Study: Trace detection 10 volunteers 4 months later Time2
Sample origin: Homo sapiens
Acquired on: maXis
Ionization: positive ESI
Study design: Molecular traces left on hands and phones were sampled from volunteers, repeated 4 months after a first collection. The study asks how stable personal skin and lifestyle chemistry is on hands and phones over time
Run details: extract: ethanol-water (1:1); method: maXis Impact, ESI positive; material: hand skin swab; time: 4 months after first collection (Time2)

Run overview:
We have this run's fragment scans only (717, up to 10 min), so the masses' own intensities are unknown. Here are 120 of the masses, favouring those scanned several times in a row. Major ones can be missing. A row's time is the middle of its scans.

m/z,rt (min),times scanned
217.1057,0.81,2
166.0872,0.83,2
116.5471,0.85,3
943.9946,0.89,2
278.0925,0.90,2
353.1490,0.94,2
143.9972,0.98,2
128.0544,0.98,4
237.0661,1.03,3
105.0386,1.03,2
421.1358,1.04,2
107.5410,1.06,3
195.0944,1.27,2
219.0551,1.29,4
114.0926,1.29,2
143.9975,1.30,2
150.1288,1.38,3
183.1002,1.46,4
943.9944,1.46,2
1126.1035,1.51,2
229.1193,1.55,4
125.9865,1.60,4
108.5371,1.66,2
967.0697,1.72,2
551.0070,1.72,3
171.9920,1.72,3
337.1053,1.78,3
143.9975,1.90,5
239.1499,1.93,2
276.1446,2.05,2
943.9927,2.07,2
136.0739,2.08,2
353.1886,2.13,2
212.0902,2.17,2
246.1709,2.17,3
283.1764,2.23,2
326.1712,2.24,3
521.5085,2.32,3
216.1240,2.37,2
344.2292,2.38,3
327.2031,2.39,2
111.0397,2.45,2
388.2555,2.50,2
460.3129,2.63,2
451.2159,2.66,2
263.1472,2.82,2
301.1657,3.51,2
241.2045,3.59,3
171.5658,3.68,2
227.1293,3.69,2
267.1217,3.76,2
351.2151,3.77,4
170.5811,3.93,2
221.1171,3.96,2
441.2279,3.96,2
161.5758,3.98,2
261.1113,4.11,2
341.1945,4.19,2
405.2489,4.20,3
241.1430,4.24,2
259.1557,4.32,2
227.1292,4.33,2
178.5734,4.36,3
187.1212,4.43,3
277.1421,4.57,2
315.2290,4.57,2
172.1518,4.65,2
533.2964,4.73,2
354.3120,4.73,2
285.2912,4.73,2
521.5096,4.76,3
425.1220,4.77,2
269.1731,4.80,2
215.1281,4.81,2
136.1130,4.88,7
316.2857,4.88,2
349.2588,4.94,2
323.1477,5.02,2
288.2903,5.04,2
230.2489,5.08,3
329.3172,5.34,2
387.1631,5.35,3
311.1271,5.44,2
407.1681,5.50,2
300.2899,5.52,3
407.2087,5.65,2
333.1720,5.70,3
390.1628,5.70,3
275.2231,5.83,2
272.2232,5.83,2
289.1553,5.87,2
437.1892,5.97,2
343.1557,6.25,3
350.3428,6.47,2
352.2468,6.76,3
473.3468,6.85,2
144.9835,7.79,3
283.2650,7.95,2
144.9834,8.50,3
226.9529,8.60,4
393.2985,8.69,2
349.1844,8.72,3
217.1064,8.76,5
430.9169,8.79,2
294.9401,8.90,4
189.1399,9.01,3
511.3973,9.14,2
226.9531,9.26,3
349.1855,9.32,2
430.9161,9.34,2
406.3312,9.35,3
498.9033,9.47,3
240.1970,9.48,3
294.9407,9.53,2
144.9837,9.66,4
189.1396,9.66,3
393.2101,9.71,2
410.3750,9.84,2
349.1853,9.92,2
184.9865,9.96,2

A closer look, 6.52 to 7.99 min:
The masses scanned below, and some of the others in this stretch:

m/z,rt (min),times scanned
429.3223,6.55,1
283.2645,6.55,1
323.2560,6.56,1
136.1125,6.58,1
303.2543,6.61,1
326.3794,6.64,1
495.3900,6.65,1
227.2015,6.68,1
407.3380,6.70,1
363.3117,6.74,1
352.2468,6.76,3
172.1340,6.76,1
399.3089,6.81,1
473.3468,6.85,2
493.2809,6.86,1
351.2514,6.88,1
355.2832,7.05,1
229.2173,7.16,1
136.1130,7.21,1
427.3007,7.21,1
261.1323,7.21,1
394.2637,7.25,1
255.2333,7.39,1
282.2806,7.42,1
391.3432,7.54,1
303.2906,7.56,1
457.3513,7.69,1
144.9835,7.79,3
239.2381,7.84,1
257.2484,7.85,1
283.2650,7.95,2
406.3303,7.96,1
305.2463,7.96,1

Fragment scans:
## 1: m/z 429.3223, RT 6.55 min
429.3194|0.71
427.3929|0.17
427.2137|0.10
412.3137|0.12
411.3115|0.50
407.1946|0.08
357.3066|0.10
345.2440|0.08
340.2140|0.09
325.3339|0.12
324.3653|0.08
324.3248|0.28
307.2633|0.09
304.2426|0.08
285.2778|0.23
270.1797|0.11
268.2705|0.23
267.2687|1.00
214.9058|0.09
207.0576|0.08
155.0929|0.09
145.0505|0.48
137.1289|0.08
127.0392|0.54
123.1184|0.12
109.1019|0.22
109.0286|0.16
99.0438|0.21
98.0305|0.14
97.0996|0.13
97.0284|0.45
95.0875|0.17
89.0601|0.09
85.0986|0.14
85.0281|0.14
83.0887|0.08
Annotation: The ion is C24H45O6+. Estimated probability 0.91.
Fragment ions: 85.0281 = C4H5O2+; 97.0284 = C5H5O2+; 97.0996 = C7H13+; 99.0438 = C5H7O2+; 109.0286 = C6H5O2+; 109.1019 = C8H13+; 123.1184 = C9H15+; 127.0392 = C6H7O3+; 145.0505 = C6H9O4+; 267.2687 = C18H35O+ (C6H10O5 lost); 285.2778 = C18H37O2+ (C6H8O4 lost); 307.2633 = C20H35O2+ (C4H10O4 lost); 345.2440 = C22H33O3+; 411.3115 = C24H43O5+ (H2O lost); 429.3194 = precursor

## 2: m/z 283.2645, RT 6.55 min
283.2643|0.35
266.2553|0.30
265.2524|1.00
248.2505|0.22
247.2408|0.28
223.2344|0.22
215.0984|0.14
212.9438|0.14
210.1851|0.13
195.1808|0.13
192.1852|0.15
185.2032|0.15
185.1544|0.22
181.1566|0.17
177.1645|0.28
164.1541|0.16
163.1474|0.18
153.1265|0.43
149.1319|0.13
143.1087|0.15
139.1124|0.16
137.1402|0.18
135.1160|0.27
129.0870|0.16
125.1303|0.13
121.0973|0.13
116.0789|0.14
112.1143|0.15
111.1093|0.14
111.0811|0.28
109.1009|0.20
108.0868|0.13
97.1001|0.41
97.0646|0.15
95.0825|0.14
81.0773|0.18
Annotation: The ion is C18H35O2+. Estimated probability 0.97.
Fragment ions: 97.0646 = C6H9O+ (C12H26O lost); 97.1001 = C7H13+ (C11H22O2 lost); 109.1009 = C8H13+ (C10H22O2 lost); 111.0811 = C7H11O+ (C11H24O lost); 135.1160 = C10H15+; 139.1124 = C9H15O+ (C9H20O lost); 149.1319 = C11H17+; 153.1265 = C10H17O+ (C8H18O lost); 181.1566 = C12H21O+ (C6H14O lost); 185.1544 = C11H21O2+ (C7H14 lost); 247.2408 = C18H31+ (2 H2O lost); 265.2524 = C18H33O+ (H2O lost); 283.2643 = precursor

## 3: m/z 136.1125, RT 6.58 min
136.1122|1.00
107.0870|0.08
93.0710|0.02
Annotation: Best ion formula, uncertain: C9H14N+. This scan alone may not settle the call. Estimated probability 0.64.
Fragment ions: 93.0710 = C7H9+ (C2H5N lost); 107.0870 = C8H11+ (CH3N lost); 136.1122 = precursor

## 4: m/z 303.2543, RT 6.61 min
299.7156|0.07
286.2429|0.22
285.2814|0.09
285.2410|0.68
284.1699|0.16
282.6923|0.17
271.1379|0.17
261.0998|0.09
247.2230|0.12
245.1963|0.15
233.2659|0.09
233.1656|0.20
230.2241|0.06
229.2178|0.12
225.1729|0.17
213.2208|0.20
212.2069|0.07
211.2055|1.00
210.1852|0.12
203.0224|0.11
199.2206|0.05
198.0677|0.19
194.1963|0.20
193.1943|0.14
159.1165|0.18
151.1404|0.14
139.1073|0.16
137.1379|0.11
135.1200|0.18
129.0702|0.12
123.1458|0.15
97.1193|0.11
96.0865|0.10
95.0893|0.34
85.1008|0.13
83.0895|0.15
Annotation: Tentatively the lipid MG 14:0 (C17H34O4, [M+H]+). Much of the strong signal is not assigned to this ion.

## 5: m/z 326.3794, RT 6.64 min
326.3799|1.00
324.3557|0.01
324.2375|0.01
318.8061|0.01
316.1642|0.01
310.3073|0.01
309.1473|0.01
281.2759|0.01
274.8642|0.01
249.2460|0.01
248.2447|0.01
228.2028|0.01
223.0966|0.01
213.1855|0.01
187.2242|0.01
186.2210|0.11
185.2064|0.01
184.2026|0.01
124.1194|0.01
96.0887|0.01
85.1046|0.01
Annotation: [M]+ of C22H48N: Didecyl-dimethylammonium, CCCCCCCCCC[N+](C)(C)CCCCCCCCCC, or an isomer much like it. Estimated probability 0.92. Likely class: Organonitrogen compounds.
Structure candidates for C22H48N [M]+, most likely first: Didecyl-dimethylammonium, CCCCCCCCCC[N+](C)(C)CCCCCCCCCC, p=0.44; other, p=0.56
Fragment ions: 186.2210 = C12H28N+ (C10H20 lost); 326.3799 = precursor

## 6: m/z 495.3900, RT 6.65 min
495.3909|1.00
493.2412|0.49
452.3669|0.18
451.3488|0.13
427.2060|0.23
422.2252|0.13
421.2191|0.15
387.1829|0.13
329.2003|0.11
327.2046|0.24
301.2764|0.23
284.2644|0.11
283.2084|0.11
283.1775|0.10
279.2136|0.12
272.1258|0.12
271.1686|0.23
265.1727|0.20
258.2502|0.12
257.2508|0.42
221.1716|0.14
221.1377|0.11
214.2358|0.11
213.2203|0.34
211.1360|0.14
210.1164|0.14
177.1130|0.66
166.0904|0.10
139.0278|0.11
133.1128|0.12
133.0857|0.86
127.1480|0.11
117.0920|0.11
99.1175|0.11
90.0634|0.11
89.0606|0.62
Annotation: Ion C26H55O8+, likely [M+H]+ of C26H54O8; structure open.

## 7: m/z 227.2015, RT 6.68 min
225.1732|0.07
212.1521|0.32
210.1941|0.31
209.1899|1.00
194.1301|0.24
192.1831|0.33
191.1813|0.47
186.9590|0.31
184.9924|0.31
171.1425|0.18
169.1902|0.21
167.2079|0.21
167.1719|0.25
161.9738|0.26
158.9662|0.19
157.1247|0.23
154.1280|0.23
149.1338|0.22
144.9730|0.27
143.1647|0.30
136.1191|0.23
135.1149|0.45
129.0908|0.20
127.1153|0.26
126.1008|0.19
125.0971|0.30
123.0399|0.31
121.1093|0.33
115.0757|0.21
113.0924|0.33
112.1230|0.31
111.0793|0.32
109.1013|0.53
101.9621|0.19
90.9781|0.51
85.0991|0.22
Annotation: Best ion formula, uncertain: C14H27O2+. Much of the strong signal is not assigned to this ion.

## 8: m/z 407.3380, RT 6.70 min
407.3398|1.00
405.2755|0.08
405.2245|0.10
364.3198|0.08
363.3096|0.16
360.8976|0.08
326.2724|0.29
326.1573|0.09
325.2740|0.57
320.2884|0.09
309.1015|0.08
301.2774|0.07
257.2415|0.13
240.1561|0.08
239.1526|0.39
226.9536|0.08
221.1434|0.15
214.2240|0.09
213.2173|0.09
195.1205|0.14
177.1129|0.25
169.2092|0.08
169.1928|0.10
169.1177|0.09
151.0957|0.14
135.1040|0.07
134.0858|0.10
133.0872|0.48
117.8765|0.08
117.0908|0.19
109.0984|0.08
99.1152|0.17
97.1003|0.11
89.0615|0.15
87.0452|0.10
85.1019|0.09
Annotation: [M+H]+ of C22H46O6; a weak lead is Laureth-5, CCCCCCCCCCCCOCCOCCOCCOCCOCCO or something close to it.

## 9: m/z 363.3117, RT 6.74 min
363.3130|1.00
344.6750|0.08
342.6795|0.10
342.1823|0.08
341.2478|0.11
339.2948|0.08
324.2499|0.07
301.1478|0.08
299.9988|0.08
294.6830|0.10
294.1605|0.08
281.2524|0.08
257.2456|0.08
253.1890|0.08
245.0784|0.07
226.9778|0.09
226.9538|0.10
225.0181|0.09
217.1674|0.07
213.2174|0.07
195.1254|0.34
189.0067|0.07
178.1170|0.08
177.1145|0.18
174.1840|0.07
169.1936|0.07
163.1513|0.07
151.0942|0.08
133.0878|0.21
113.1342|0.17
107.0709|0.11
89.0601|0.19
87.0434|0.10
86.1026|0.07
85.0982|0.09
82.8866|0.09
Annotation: Best ion formula, uncertain: C20H43O5+.

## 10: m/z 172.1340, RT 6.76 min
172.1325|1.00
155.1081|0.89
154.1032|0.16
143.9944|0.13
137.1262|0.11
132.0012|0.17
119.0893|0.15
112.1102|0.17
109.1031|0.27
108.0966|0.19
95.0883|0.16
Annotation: Best ion formula, uncertain: C9H18NO2+.

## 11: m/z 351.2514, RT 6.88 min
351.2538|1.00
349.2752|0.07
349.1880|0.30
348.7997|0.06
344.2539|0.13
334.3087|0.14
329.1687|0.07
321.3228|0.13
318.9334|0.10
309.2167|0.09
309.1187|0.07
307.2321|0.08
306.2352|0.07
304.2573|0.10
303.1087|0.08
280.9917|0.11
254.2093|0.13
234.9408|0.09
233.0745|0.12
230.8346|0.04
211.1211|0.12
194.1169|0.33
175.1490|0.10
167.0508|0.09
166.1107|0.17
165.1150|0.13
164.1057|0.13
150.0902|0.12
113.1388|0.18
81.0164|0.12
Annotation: The ion is C19H36NaO4+. Another ion of the same compound would help confirm this.

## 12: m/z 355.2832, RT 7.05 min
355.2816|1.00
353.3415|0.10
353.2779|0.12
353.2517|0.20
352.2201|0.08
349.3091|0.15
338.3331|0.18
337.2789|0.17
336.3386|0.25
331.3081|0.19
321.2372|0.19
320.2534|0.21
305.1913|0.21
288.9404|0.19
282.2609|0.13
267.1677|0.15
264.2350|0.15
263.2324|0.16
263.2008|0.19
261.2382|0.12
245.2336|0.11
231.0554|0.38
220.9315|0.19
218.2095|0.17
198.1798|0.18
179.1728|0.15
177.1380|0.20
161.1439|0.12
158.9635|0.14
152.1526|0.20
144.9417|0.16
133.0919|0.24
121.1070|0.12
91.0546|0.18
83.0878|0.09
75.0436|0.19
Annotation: Best ion formula, uncertain: C21H39O4+. This scan alone may not settle the call. Much of the strong signal is not assigned to this ion.

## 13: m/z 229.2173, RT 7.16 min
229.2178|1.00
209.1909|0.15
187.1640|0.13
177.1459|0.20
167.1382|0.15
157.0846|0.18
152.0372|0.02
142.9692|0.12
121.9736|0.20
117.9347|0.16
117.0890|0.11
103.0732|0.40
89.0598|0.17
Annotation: Best ion formula, uncertain: C14H29O2+. This scan alone may not settle the call.

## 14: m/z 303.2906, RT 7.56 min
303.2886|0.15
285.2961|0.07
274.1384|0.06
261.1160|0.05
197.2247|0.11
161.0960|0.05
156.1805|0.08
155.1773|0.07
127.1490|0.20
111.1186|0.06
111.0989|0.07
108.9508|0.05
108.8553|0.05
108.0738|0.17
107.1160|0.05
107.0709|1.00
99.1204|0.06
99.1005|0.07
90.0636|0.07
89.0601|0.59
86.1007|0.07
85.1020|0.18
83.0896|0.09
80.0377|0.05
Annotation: Ion C18H39O3+, likely [M+H]+ of C18H38O3; structure open. Estimated probability 0.94.
Structure candidates for C18H38O3 [M+H]+, most likely first: 2-(2-tetradecoxyethoxy)ethanol, CCCCCCCCCCCCCCOCCOCCO, p=0.52; other, p=0.48
Fragment ions: 85.1020 = C6H13+; 107.0709 = C4H11O3+ (C14H28 lost); 127.1490 = C9H19+ (C9H20O3 lost); 197.2247 = C14H29+ (C4H10O3 lost); 303.2886 = precursor

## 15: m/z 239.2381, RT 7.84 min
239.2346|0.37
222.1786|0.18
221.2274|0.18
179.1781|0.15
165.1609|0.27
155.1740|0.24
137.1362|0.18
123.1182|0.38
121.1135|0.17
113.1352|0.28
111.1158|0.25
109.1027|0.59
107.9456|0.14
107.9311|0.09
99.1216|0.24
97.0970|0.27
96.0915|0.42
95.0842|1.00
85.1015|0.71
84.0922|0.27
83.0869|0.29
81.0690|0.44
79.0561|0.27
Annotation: The ion is C16H31O+. Estimated probability 1.00. Likely class: Fatty Acyls.
Fragment ions: 81.0690 = C6H9+ (C10H22O lost); 83.0869 = C6H11+ (C10H20O lost); 85.1015 = C6H13+ (C10H18O lost); 95.0842 = C7H11+ (C9H20O lost); 109.1027 = C8H13+ (C8H18O lost); 111.1158 = C8H15+ (C8H16O lost); 123.1182 = C9H15+ (C7H16O lost); 179.1781 = C13H23+ (C3H8O lost); 221.2274 = C16H29+ (H2O lost); 239.2346 = precursor

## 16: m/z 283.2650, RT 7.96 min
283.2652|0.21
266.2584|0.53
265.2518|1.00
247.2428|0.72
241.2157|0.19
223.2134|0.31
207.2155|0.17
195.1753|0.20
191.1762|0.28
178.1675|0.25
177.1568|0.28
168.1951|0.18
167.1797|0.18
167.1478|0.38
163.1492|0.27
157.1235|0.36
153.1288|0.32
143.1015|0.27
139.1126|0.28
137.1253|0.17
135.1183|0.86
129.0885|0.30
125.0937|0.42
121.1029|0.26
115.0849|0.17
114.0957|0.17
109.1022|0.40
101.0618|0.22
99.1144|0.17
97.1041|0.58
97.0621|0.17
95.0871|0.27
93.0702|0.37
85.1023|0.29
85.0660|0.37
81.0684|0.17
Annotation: The ion is C18H35O2+. Estimated probability 0.98.
Fragment ions: 81.0684 = C6H9+; 85.0660 = C5H9O+ (C13H26O lost); 85.1023 = C6H13+ (C12H22O2 lost); 93.0702 = C7H9+; 95.0871 = C7H11+ (C11H24O2 lost); 109.1022 = C8H13+ (C10H22O2 lost); 121.1029 = C9H13+; 135.1183 = C10H15+; 139.1126 = C9H15O+ (C9H20O lost); 153.1288 = C10H17O+ (C8H18O lost); 157.1235 = C9H17O2+ (C9H18 lost); 167.1797 = C12H23+ (C6H12O2 lost); 195.1753 = C13H23O+ (C5H12O lost); 241.2157 = C15H29O2+ (C3H6 lost); 247.2428 = C18H31+ (2 H2O lost); 265.2518 = C18H33O+ (H2O lost); 283.2652 = precursor

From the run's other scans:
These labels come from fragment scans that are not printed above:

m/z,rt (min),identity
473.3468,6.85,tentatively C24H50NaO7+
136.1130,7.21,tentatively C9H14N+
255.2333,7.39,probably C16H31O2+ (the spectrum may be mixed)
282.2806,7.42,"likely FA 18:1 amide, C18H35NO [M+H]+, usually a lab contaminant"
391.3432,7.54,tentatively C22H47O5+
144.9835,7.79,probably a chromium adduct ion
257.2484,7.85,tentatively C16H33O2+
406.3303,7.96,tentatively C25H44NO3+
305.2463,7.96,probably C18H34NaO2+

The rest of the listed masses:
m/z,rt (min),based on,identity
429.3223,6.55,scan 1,C24H45O6+
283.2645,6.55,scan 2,C18H35O2+
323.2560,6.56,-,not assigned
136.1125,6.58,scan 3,tentatively C9H14N+
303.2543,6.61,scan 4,"tentatively MG 14:0, C17H34O4 [M+H]+ (the spectrum may be mixed)"
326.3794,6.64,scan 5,"Didecyl-dimethylammonium or an isomer, C22H48N [M]+, usually a lab contaminant"
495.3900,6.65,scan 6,probably C26H54O8 [M+H]+
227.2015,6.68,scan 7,tentatively C14H27O2+ (the spectrum may be mixed)
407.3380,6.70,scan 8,"tentatively Laureth-5 or an isomer, C22H46O6 [M+H]+, usually a lab contaminant"
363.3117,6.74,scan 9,tentatively C20H43O5+
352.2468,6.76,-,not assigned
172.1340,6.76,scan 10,tentatively C9H18NO2+
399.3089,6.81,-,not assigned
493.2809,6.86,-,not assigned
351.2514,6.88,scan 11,probably C19H36NaO4+
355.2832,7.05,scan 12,tentatively C21H39O4+ (the spectrum may be mixed)
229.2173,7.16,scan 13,tentatively C14H29O2+
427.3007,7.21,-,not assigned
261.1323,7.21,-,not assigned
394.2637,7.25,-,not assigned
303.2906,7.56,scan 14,probably C18H38O3 [M+H]+
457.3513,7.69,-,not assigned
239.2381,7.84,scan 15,C16H31O+
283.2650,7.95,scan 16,C18H35O2+